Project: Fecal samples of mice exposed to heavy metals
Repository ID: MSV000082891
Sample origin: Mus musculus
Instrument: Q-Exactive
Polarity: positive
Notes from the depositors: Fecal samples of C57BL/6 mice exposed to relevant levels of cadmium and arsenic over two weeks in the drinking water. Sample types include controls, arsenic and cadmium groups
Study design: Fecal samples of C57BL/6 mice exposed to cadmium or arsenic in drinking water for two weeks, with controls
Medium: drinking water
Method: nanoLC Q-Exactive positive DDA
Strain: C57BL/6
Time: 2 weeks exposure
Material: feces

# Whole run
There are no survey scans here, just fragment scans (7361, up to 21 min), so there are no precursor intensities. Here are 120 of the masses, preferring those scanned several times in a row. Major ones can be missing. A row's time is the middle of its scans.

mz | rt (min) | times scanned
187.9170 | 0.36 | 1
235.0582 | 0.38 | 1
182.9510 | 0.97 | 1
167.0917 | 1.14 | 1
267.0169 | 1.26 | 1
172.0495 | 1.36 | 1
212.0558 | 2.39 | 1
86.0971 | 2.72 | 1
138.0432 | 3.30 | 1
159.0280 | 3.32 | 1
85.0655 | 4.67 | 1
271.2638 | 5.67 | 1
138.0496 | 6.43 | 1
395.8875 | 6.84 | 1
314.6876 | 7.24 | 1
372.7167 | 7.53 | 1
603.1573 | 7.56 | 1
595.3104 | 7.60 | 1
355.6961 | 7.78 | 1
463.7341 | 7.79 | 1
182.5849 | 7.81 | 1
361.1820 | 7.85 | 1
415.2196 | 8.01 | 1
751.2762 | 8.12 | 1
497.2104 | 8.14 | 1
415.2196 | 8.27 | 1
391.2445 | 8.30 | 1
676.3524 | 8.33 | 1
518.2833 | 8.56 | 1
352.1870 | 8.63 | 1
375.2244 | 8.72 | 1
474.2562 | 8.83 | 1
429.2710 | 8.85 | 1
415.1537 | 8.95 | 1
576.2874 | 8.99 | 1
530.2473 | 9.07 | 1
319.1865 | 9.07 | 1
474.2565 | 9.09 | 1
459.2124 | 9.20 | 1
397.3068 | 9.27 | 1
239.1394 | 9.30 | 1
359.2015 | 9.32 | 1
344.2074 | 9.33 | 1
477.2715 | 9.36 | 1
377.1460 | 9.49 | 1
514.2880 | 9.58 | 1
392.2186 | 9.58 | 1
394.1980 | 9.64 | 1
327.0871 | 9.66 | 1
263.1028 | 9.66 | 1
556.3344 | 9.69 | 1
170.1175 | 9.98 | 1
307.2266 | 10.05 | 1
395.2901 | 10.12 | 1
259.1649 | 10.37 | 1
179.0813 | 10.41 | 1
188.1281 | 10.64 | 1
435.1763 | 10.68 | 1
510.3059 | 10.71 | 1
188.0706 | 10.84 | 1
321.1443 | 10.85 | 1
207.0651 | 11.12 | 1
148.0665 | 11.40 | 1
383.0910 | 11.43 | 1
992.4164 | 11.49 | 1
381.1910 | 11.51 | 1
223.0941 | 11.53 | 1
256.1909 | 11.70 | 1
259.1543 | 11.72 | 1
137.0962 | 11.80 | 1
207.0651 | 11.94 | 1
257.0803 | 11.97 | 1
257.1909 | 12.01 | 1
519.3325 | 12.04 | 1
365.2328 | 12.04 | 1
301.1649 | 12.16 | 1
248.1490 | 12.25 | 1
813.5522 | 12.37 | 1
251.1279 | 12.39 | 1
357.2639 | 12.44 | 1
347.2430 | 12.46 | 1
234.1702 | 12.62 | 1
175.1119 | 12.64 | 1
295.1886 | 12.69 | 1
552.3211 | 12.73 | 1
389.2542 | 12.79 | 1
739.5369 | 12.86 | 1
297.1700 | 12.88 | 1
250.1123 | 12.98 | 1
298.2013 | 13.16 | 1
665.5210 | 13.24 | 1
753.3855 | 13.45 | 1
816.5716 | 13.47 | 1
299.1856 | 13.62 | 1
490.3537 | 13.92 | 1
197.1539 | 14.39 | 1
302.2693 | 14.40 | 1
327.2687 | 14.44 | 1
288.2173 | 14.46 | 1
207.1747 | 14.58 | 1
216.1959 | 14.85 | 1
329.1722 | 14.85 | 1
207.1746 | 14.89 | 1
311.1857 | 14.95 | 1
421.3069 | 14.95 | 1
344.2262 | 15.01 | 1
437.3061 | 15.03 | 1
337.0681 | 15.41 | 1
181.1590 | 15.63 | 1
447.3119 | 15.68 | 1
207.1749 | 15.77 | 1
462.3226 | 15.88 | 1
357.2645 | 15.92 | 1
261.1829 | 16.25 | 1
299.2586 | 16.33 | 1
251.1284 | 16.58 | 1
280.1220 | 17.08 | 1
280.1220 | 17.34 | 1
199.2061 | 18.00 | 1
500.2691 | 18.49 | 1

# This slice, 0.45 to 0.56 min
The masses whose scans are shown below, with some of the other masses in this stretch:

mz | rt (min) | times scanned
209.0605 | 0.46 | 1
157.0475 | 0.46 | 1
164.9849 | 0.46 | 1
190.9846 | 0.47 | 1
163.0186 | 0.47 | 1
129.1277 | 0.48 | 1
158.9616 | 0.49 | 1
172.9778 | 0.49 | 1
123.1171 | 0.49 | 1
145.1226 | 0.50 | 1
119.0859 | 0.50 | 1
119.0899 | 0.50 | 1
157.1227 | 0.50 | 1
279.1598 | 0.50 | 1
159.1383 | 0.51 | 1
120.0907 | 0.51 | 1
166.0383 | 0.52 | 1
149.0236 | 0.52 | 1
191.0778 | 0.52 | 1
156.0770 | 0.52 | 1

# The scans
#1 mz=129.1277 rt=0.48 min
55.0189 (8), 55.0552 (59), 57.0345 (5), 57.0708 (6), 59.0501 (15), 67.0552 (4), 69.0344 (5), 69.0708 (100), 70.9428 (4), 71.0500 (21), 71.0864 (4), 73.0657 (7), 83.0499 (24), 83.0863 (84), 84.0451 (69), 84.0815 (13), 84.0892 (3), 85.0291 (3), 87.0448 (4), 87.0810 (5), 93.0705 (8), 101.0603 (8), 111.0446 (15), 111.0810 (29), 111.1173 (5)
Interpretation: Losses from the precursor: C2H6O to 83.0863. Fragments with one fitting formula: 87.0810 C5H11O+, 84.0815 C5H10N+, 83.0863 C6H11+, 73.0657 C4H9O+, 71.0500 C4H7O+, 69.0708 C5H9+, 59.0501 C3H7O+, 57.0708 C4H9+, 55.0552 C4H7+. Formula: undetermined. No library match.

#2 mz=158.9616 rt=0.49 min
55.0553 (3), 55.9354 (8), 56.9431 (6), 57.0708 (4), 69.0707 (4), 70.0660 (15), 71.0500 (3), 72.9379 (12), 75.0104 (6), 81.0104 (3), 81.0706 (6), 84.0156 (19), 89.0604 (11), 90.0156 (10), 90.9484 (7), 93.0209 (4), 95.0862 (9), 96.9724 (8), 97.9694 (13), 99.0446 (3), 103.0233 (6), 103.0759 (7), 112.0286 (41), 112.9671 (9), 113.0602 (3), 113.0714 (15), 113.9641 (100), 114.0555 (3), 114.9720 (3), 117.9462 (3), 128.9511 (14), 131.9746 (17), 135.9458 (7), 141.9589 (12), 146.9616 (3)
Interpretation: Reads as salt cluster ion. Estimated probability 0.80.

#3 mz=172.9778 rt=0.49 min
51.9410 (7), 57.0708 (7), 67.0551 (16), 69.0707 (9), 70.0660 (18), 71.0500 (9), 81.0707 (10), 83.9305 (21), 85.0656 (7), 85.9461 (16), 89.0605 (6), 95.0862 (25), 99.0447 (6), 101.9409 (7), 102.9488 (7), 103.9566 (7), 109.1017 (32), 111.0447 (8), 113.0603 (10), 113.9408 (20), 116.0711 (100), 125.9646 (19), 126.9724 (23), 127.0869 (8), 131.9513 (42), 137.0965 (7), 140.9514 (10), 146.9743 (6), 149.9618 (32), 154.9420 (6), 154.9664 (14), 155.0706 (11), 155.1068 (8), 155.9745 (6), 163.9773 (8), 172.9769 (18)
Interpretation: Losses from the precursor: CH2O2 to 126.9724. Formula: undetermined. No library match.

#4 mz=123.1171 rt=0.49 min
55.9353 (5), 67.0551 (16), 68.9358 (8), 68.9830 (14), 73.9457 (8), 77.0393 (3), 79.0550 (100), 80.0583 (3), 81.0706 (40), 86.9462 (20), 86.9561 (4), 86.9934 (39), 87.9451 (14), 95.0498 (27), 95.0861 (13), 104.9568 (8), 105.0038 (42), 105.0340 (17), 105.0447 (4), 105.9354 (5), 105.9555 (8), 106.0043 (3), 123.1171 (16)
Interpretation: Tentative composition C9H15+. The call may need more than this one scan.

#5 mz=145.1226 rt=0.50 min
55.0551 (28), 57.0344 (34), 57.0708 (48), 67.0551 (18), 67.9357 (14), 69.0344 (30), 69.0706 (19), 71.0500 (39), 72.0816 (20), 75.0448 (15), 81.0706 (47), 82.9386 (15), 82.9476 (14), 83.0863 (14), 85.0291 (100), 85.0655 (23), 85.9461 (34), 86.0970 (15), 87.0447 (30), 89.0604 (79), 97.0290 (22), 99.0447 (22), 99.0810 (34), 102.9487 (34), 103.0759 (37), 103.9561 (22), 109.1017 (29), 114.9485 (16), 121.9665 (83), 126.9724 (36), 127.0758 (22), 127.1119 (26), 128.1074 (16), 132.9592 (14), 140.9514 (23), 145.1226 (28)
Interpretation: Losses from the precursor: 2 H2O to 109.1017, C3H6 to 103.0759, C2H6O to 99.0810, C4H8 to 89.0604. Fragments with one fitting formula: 103.0759 C5H11O2+, 99.0810 C6H11O+, 89.0604 C4H9O2+, 87.0447 C4H7O2+, 86.0970 C5H12N+, 85.0655 C5H9O+, 83.0863 C6H11+, 75.0448 C3H7O2+, 72.0816 C4H10N+, 71.0500 C4H7O+, 69.0706 C5H9+, 57.0708 C4H9+, 57.0344 C3H5O+, 55.0551 C4H7+. Commonly read as 89.0604 (polyethylene glycol unit), though other structures fit. Formula: undetermined. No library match.

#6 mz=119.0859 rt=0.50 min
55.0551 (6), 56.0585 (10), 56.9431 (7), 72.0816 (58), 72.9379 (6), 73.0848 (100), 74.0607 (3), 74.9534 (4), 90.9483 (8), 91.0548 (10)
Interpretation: Tentative composition C9H11+. Possibly formed in the source. Some main peaks are unassigned, so the spectrum may be mixed.

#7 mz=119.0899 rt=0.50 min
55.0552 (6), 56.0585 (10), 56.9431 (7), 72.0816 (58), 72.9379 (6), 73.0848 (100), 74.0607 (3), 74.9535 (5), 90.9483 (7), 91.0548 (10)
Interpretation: Tentative composition C5H12NO2+. The selected precursor is its M+1 isotope peak.

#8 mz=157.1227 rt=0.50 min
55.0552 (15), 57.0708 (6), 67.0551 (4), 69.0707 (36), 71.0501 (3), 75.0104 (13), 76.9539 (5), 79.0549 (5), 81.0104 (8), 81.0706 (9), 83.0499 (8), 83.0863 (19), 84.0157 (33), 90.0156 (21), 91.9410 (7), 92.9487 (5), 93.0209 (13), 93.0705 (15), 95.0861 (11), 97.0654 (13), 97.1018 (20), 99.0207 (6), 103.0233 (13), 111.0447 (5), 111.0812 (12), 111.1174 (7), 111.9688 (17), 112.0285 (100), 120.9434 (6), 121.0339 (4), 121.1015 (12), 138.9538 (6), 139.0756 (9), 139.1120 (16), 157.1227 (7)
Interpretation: Likely formula C9H16O2 ([M+H]+, ion C9H17O2+). Some main peaks are unassigned, so the spectrum may be mixed.

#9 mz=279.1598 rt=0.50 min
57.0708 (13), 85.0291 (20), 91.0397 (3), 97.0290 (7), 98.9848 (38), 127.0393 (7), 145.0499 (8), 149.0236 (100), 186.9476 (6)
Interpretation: Likely formula C16H22O4 ([M+H]+, ion C16H23O4+). Estimated probability 0.95. Likely class: Benzene and substituted derivatives.
Assigned peaks: 149.0236 C8H5O3+ | 145.0499 C6H9O4+ | 127.0393 C6H7O3+ | 97.0290 C5H5O2+ | 85.0291 C4H5O2+ | 57.0708 C4H9+

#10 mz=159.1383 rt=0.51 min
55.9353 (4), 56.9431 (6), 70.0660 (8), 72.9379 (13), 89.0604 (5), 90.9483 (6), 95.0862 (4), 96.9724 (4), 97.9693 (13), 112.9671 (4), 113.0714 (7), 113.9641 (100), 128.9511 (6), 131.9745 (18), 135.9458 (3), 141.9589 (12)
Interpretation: Likely formula C9H18O2 ([M+H]+, ion C9H19O2+). Some main peaks are unassigned, so the spectrum may be mixed.

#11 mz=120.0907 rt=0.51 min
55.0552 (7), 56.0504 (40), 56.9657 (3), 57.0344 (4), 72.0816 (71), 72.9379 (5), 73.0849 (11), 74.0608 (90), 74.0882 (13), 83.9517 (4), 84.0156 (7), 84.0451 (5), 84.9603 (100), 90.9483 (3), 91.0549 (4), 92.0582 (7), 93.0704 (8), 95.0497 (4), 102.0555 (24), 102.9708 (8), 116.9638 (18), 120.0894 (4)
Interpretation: Fragments with one fitting formula: 74.0608 C3H8NO+, 72.0816 C4H10N+, 55.0552 C4H7+. Formula: undetermined. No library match.

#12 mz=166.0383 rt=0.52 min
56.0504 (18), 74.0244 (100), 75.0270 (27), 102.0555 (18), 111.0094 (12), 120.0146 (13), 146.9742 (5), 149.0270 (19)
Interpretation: Fragments with one fitting formula: 102.0555 C4H8NO2+, 74.0244 C2H4NO2+, 56.0504 C3H6N+. Formula: undetermined. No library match.

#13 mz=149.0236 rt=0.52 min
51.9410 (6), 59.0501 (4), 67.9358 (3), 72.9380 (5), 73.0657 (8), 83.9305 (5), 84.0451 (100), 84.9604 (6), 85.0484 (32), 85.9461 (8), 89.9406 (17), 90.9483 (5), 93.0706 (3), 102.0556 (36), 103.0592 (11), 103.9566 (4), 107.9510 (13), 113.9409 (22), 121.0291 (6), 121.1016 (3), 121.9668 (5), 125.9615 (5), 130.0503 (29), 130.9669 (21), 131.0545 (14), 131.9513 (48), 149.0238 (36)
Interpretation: Ion formula C8H5O3+; adduct and structure open. Possibly formed in the source. Some main peaks are unassigned, so the spectrum may be mixed.

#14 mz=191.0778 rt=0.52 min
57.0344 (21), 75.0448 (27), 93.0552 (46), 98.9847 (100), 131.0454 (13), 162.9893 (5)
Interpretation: Tentative composition C5H11N4O4+. The call may need more than this one scan. Estimated probability 0.84.
Assigned peaks: 131.0454 C4H7N2O3+ (loss of CH4N2O) | 93.0552 C3H9O3+ (loss of C2H2N4O) | 75.0448 C3H7O2+ | 57.0344 C3H5O+
Chance of each structure for C5H10N4O4 [M+H]+: 2,3-bis(carbamoylamino)propanoic acid, NC(=O)NCC(NC(N)=O)C(=O)O (in silico) (8%) | NC(=O)NC(=O)NCC(N)C(=O)O (in silico) (6%) | not listed (86%)

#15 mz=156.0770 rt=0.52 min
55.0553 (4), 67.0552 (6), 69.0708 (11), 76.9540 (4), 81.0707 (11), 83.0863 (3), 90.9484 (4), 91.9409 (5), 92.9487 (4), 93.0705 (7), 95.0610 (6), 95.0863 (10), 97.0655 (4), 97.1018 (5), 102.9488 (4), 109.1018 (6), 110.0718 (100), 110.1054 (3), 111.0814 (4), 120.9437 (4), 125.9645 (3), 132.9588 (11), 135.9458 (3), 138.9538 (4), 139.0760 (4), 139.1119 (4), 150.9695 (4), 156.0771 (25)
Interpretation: Tentatively histidine, NC(Cc1c[nH]cn1)C(=O)O or a related isomer (C6H9N3O2, [M+H]+). Estimated probability 0.62.
Assigned peaks: 156.0771 C6H10N3O2+ precursor | 110.0718 C5H8N3+ (loss of CH2O2) | 95.0610 C5H7N2+ (loss of CH3NO2) | 69.0708 C5H9+ (loss of CHN3O2) | 67.0552 C5H7+ (loss of CH3N3O2) | 55.0553 C4H7+
Chance of each structure for C6H9N3O2 [M+H]+: histidine, NC(Cc1c[nH]cn1)C(=O)O (23%) | not listed (77%)

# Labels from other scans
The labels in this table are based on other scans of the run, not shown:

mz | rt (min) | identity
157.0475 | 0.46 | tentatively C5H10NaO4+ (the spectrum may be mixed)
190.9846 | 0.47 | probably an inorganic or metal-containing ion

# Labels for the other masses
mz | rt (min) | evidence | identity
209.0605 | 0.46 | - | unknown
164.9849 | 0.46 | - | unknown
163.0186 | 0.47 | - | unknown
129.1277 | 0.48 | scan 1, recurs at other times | unknown (perhaps background, or a peak's tail)
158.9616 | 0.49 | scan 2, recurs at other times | probably a salt cluster ion (perhaps background, or a peak's tail)
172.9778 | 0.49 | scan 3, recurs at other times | unknown (perhaps background, or a peak's tail)
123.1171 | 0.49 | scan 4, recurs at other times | tentatively C9H15+ (perhaps background, or a peak's tail)
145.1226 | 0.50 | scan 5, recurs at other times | unknown (perhaps background, or a peak's tail)
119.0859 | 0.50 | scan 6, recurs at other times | tentatively C9H11+ (the spectrum may be mixed) (perhaps background, or a peak's tail)
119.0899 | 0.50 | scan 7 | perhaps an isotope peak of C5H12NO2+
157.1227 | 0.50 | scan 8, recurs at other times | probably C9H16O2 [M+H]+ (the spectrum may be mixed) (perhaps background, or a peak's tail)
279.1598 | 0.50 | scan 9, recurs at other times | probably C16H22O4 [M+H]+ (perhaps background, or a peak's tail)
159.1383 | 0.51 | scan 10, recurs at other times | probably C9H18O2 [M+H]+ (the spectrum may be mixed) (perhaps background, or a peak's tail)
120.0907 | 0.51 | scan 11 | unknown
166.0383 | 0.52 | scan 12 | unknown
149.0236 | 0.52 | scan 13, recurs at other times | probably C8H5O3+ (the spectrum may be mixed) (perhaps background, or a peak's tail)
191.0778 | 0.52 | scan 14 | tentatively C5H11N4O4+
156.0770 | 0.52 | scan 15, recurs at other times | tentatively histidine or an isomer, C6H9N3O2 [M+H]+ (perhaps background, or a peak's tail)